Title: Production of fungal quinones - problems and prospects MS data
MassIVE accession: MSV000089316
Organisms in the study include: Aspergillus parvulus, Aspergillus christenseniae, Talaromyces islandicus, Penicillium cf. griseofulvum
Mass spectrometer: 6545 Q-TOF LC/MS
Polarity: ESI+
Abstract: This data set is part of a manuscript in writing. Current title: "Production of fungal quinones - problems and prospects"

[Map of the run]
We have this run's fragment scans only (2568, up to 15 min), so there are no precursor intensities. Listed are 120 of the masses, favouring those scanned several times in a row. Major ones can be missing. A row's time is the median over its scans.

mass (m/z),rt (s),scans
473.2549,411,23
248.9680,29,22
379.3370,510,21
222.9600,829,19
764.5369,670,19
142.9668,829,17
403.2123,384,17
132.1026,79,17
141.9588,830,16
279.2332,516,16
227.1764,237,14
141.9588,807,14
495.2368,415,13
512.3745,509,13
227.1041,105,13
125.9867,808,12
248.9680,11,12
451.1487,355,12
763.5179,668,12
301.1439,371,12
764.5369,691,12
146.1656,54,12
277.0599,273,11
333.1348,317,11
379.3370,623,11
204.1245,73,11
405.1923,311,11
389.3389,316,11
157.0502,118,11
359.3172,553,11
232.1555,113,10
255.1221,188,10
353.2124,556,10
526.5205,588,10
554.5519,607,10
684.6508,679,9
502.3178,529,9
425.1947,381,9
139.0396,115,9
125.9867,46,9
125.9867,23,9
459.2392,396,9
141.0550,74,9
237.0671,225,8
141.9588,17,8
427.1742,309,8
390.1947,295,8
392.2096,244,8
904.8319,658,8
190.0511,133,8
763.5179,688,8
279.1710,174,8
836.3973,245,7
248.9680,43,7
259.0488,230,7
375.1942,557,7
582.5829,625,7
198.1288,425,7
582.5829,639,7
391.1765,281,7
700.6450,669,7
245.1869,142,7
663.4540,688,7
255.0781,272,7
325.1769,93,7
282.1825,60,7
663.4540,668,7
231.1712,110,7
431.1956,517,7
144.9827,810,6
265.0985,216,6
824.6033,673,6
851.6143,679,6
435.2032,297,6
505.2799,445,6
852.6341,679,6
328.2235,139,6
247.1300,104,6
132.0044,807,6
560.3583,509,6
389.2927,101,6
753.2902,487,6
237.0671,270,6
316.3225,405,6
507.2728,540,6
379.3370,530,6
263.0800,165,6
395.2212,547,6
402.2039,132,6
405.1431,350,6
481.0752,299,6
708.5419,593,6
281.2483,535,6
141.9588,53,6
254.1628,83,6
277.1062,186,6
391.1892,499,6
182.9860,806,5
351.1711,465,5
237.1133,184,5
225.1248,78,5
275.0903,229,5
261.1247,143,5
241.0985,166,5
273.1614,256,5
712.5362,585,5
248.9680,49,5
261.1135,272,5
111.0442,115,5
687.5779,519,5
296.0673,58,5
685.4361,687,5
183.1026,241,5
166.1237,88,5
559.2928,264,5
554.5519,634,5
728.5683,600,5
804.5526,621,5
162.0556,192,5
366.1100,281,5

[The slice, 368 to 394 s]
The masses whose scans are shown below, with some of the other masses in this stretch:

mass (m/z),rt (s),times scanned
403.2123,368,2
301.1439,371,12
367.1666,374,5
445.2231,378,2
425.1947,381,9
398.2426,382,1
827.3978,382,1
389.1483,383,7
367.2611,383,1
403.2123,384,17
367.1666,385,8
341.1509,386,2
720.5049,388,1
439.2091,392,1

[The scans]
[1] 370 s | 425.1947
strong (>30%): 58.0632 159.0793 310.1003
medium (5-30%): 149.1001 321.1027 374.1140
Ion formula C23H30NaO6+; adduct and structure open. Another ion of the same compound would help confirm this. Much of the strong signal is not assigned to this ion.

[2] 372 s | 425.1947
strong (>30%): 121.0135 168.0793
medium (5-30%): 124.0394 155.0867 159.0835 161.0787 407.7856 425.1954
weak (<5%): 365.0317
Ion formula C23H30NaO6+; adduct and structure open. Another ion of the same compound would help confirm this.

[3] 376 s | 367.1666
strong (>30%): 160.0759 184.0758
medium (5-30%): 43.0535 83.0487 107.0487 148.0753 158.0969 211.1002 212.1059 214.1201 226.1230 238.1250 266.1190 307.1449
Low-mass fragments fit 158.0969 C11H12N+, 43.0535 C3H7+. Formula candidates: C13H27N4O6S+ 0.20.

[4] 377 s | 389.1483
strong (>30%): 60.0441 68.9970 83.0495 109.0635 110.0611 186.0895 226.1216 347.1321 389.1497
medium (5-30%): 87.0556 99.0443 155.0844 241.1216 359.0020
Low-mass fragments fit 99.0443 C5H7O2+, 87.0556 C3H7N2O+, 83.0495 C5H7O+, 60.0441 C2H6NO+.

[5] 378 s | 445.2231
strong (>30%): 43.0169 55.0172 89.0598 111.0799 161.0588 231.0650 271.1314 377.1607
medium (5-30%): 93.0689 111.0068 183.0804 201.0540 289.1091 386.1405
Assigned product ions: 377.1607 C20H25O7+, 161.0588 C10H9O2+, 111.0799 C7H11O+. Ion formula probably C25H33O7+.

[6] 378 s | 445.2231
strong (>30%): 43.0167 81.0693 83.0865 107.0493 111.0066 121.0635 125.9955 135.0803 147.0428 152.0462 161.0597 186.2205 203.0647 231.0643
Fragments: 161.0597 C10H9O2+, 135.0803 C9H11O+, 121.0635 C8H9O+, 107.0493 C7H7O+, 81.0693 C6H9+, 43.0167 C2H3O+. Ion formula probably C25H33O7+.

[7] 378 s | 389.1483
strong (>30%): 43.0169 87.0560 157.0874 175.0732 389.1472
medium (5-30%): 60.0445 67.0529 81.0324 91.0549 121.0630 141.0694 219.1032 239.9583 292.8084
Ion C21H22N2NaO4+, likely [M+Na]+ of C21H22N2O4; structure open. Class: Isoindoles and derivatives. Another ion of the same compound would help confirm this.

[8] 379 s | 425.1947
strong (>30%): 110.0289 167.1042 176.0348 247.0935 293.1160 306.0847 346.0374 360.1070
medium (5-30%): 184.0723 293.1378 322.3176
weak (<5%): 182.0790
Ion C23H30NaO6+, likely [M+Na]+ of C23H30O6; structure open. Another ion of the same compound would help confirm this.

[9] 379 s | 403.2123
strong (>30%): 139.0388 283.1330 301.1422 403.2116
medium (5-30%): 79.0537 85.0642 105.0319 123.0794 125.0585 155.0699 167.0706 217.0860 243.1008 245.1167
Elutes with scan 8, and together they fit one molecule, C23H30O6, as [M+Na]+ there and [M+H]+ here. Peaks explained: 301.1422 C18H21O4+, 283.1330 C18H19O3+, 245.1167 C15H17O3+, 139.0388 C7H7O3+. Tentatively Citreoviridin, COc1cc(=O)oc(C=CC=CC=CC(C)=CC2(C)OC(C)C(C)(O)C2O)c1C or a related isomer (C23H30O6, [M+H]+).
Ranked candidates for C23H30O6 [M+H]+: Citreoviridin, COc1cc(=O)oc(C=CC=CC=CC(C)=CC2(C)OC(C)C(C)(O)C2O)c1C, p=0.26; something else, p=0.74

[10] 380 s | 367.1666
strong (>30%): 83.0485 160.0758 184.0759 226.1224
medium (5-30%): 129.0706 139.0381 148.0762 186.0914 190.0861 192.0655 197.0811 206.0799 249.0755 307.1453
Formula candidates: C21H23N2O4+ 0.61. Top candidate: [M+H]+ of C21H22N2O4. If C21H23N2O4+: peaks explained: 226.1224 C15H16NO+, 184.0759 C12H10NO+, 160.0758 C10H10NO+.

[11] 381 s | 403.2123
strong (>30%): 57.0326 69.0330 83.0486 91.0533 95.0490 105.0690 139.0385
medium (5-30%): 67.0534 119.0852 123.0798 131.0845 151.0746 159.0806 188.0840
Comes out with scan 8, and the two masses fit one molecule, C23H30O6, as [M+Na]+ there and [M+H]+ here. Assigned ions: 139.0385 C7H7O3+, 105.0690 C8H9+, 95.0490 C6H7O+, 91.0533 C7H7+, 83.0486 C5H7O+, 69.0330 C4H5O+. Likely Citreoviridin, COc1cc(=O)oc(C=CC=CC=CC(C)=CC2(C)OC(C)C(C)(O)C2O)c1C or a close isomer (C23H30O6, [M+H]+).
Ranked candidates for C23H30O6 [M+H]+: Citreoviridin, COc1cc(=O)oc(C=CC=CC=CC(C)=CC2(C)OC(C)C(C)(O)C2O)c1C, p=0.48; COc1cc(=O)oc(C2(C)OC2C(C)=CC(C)=CC2(C)OC(C)C3(C)OC23)c1C, p=0.13; Citreoviridin 1b, COc1cc(C=CC=CC=CC(C)=CC2(C)OC(C)C(C)(O)C2O)oc(=O)c1C, p=0.09; something else, p=0.30

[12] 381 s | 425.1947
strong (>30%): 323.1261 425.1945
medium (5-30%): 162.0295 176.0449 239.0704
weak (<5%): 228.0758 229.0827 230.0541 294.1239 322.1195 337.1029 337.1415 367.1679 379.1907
Comes out with scan 11, and together they fit one molecule, C23H30O6, as [M+H]+ there and [M+Na]+ here. Likely Citreoviridin, COc1cc(=O)oc(C=CC=CC=CC(C)=CC2(C)OC(C)C(C)(O)C2O)c1C or a close isomer (C23H30O6, [M+Na]+). Another ion of the same compound would help confirm this.

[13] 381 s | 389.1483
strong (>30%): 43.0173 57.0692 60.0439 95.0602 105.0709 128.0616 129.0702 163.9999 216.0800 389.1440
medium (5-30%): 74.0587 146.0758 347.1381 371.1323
Ion C21H22N2NaO4+, likely [M+Na]+ of C21H22N2O4; structure open. Another ion of the same compound would help confirm this.

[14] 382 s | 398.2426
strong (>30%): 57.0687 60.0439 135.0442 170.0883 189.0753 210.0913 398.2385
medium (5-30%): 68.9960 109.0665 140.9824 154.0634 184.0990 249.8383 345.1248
Tentatively CC(C)(C)C(=O)Nc1cc(NC(=O)C(C)(C)C)cc(NC(=O)C(C)(C)C)c1 (C21H33N3O3, [M+Na]+). Another ion of the same compound would help confirm this.

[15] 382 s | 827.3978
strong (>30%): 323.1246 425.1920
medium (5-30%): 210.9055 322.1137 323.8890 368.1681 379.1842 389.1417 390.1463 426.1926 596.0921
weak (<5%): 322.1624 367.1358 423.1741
Appears at about the same time as scan 11, and the two masses fit one molecule, C23H30O6, as [M+H]+ there and [2M+Na]+ here. That would make the ion C46H60NaO12+.

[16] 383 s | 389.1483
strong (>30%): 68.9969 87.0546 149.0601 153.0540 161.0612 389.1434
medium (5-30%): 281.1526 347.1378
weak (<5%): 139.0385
Ion C21H22N2NaO4+, likely [M+Na]+ of C21H22N2O4; structure open. Another ion of the same compound would help confirm this.

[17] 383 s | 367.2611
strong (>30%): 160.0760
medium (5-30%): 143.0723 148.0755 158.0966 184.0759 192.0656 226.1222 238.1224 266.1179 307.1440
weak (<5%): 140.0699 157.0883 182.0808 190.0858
Low-mass fragments fit 158.0966 C11H12N+. Formula candidates: C20H35N2O4+ 0.38.

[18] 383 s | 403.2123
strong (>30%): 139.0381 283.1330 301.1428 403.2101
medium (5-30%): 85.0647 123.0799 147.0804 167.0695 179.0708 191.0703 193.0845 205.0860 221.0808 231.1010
Appears at about the same time as scan 8, and the two masses fit one molecule, C23H30O6, as [M+Na]+ there and [M+H]+ here. So this ion is probably C23H31O6+.

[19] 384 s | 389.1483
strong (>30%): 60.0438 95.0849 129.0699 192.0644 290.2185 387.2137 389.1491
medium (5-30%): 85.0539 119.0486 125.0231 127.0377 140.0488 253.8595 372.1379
Ion C21H22N2NaO4+, likely [M+Na]+ of C21H22N2O4; structure open. Another ion of the same compound would help confirm this.

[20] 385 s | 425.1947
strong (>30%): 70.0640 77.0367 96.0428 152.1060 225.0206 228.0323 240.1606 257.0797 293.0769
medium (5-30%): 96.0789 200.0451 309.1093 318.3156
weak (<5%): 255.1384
Comes out with scan 11, and the two masses fit one molecule, C23H30O6, as [M+H]+ there and [M+Na]+ here. Going by this scan only: Low-mass fragments fit 70.0640 C4H8N+.

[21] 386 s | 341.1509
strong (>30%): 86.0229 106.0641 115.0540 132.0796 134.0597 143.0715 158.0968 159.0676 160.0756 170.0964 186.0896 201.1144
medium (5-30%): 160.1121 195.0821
Fragments: 160.0756 C10H10NO+, 158.0968 C11H12N+, 134.0597 C8H8NO+, 106.0641 C7H8N+. Ion C19H21N2O4+, likely [M+H]+ of C19H20N2O4; structure open.

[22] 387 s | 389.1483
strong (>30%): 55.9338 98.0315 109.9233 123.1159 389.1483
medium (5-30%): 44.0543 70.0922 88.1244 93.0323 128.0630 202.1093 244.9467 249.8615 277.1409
Ion formula C21H22N2NaO4+; adduct and structure open. Another ion of the same compound would help confirm this. Much of the strong signal is not assigned to this ion.

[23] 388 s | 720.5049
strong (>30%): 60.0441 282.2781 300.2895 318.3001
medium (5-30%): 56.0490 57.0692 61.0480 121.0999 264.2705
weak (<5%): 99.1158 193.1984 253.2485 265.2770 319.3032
Low-mass fragments fit 60.0441 C2H6NO+, 57.0692 C4H9+, 56.0490 C3H6N+. Formula candidates: C41H70NO9+ 0.18.

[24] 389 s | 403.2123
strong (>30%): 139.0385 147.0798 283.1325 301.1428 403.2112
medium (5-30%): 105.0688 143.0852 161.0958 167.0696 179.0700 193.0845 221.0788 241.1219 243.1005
Appears at about the same time as scan 8, and together they fit one molecule, C23H30O6, as [M+Na]+ there and [M+H]+ here. The ion is then C23H31O6+.

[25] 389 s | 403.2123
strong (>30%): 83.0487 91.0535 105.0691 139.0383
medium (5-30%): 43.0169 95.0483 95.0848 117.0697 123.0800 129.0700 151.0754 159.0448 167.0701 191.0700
Appears at about the same time as scan 8, and the two masses fit one molecule, C23H30O6, as [M+Na]+ there and [M+H]+ here. So this ion is probably C23H31O6+.
Ranked candidates for C23H30O6 [M+H]+: Citreoviridin, COc1cc(=O)oc(C=CC=CC=CC(C)=CC2(C)OC(C)C(C)(O)C2O)c1C, p=0.15; Citreoviridin 1b, COc1cc(C=CC=CC=CC(C)=CC2(C)OC(C)C(C)(O)C2O)oc(=O)c1C, p=0.11; COc1cc(=O)oc(C2(C)OC2C(C)=CC(C)=CC2(C)OC(C)C3(C)OC23)c1C, p=0.06; something else, p=0.68

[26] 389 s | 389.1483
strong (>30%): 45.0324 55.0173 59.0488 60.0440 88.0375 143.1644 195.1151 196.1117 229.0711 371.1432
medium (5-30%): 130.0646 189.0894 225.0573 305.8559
Ion C21H22N2NaO4+, likely [M+Na]+ of C21H22N2O4; structure open. Another ion of the same compound would help confirm this.

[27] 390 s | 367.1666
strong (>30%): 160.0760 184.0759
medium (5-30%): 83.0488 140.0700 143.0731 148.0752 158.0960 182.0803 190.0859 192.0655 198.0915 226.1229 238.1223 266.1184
Formula candidates: C21H23N2O4+ 0.84. Top candidate: [M+H]+ of C21H22N2O4. If C21H23N2O4+: assigned ions: 184.0759 C12H10NO+, 160.0760 C10H10NO+.

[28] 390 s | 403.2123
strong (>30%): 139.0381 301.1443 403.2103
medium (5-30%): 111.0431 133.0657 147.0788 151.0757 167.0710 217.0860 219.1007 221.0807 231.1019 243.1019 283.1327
Comes out with scan 8, and together they fit one molecule, C23H30O6, as [M+Na]+ there and [M+H]+ here. Fragments: 301.1443 C18H21O4+, 283.1327 C18H19O3+, 243.1019 C15H15O3+, 139.0381 C7H7O3+. Tentatively Citreoviridin, COc1cc(=O)oc(C=CC=CC=CC(C)=CC2(C)OC(C)C(C)(O)C2O)c1C or a related isomer (C23H30O6, [M+H]+).
Ranked candidates for C23H30O6 [M+H]+: Citreoviridin, COc1cc(=O)oc(C=CC=CC=CC(C)=CC2(C)OC(C)C(C)(O)C2O)c1C, p=0.12; Citreoviridin 1b, COc1cc(C=CC=CC=CC(C)=CC2(C)OC(C)C(C)(O)C2O)oc(=O)c1C, p=0.11; CCC1OC2OC(C=CC=CC=Cc3oc(=O)cc(OC)c3C)CC2(C)C1(C)O (in silico), p=0.05; something else, p=0.72

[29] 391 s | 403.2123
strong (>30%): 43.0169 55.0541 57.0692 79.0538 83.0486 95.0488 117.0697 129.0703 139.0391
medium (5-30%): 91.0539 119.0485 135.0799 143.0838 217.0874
Comes out with scan 8, and the two masses fit one molecule, C23H30O6, as [M+Na]+ there and [M+H]+ here. That would make the ion C23H31O6+.
Ranked candidates for C23H30O6 [M+H]+: Citreoviridin, COc1cc(=O)oc(C=CC=CC=CC(C)=CC2(C)OC(C)C(C)(O)C2O)c1C, p=0.15; Citreoviridin 1b, COc1cc(C=CC=CC=CC(C)=CC2(C)OC(C)C(C)(O)C2O)oc(=O)c1C, p=0.11; COc1cc(=O)oc(C2(C)OC2C(C)=CC(C)=CC2(C)OC(C)C3(C)OC23)c1C, p=0.06; something else, p=0.68

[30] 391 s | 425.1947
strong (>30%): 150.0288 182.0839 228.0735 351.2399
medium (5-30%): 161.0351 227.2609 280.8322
Comes out with scan 11, and the two masses fit one molecule, C23H30O6, as [M+H]+ there and [M+Na]+ here. The ion is then C23H30NaO6+.

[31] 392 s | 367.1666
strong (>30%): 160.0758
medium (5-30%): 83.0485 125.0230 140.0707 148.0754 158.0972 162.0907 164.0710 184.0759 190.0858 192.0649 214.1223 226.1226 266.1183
Fragment formulas: 226.1226 C15H16NO+, 190.0858 C11H12NO2+, 184.0759 C12H10NO+, 160.0758 C10H10NO+. Ion C21H23N2O4+, likely [M+H]+ of C21H22N2O4; structure open.
Ranked candidates for C21H22N2O4 [M+H]+: Speradine a, CC(=O)C1=C(O)C2C3C4C(=O)N(C)c5cccc(c54)CC3C(C)(C)N2C1=O, p=0.42; something else, p=0.58

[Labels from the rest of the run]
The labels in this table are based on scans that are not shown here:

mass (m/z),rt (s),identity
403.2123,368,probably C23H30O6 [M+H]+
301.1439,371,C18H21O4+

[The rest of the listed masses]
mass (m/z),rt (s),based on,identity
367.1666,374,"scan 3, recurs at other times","unknown (perhaps background, or a peak's tail)"
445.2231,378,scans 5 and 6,tentatively C25H33O7+
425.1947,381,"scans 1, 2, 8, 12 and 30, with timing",probably [M+Na]+ of the molecule that gives 403.2123 (likely Citreoviridin or an isomer)
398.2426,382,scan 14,"tentatively CC(C)(C)C(=O)Nc1cc(NC(=O)C(C)(C)C)cc(NC(=O)C(C)(C)C)c1, C21H33N3O3 [M+Na]+, usually a lab contaminant"
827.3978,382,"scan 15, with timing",probably [2M+Na]+ of the molecule that gives 403.2123 (likely Citreoviridin or an isomer)
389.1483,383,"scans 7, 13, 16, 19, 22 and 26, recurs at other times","probably C21H22N2O4 [M+Na]+ (perhaps background, or a peak's tail)"
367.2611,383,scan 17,unknown
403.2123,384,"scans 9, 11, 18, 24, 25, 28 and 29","likely Citreoviridin or an isomer, C23H30O6 [M+H]+"
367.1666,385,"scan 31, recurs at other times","probably C21H22N2O4 [M+H]+ (perhaps background, or a peak's tail)"
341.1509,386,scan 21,probably C19H20N2O4 [M+H]+
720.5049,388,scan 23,unknown
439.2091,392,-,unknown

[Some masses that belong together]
- At 384 s, 3 masses probably come from one molecule, likely Citreoviridin or an isomer (C23H30O6): 403.2123 [M+H]+, 425.1947 [M+Na]+ and 827.3978 [2M+Na]+.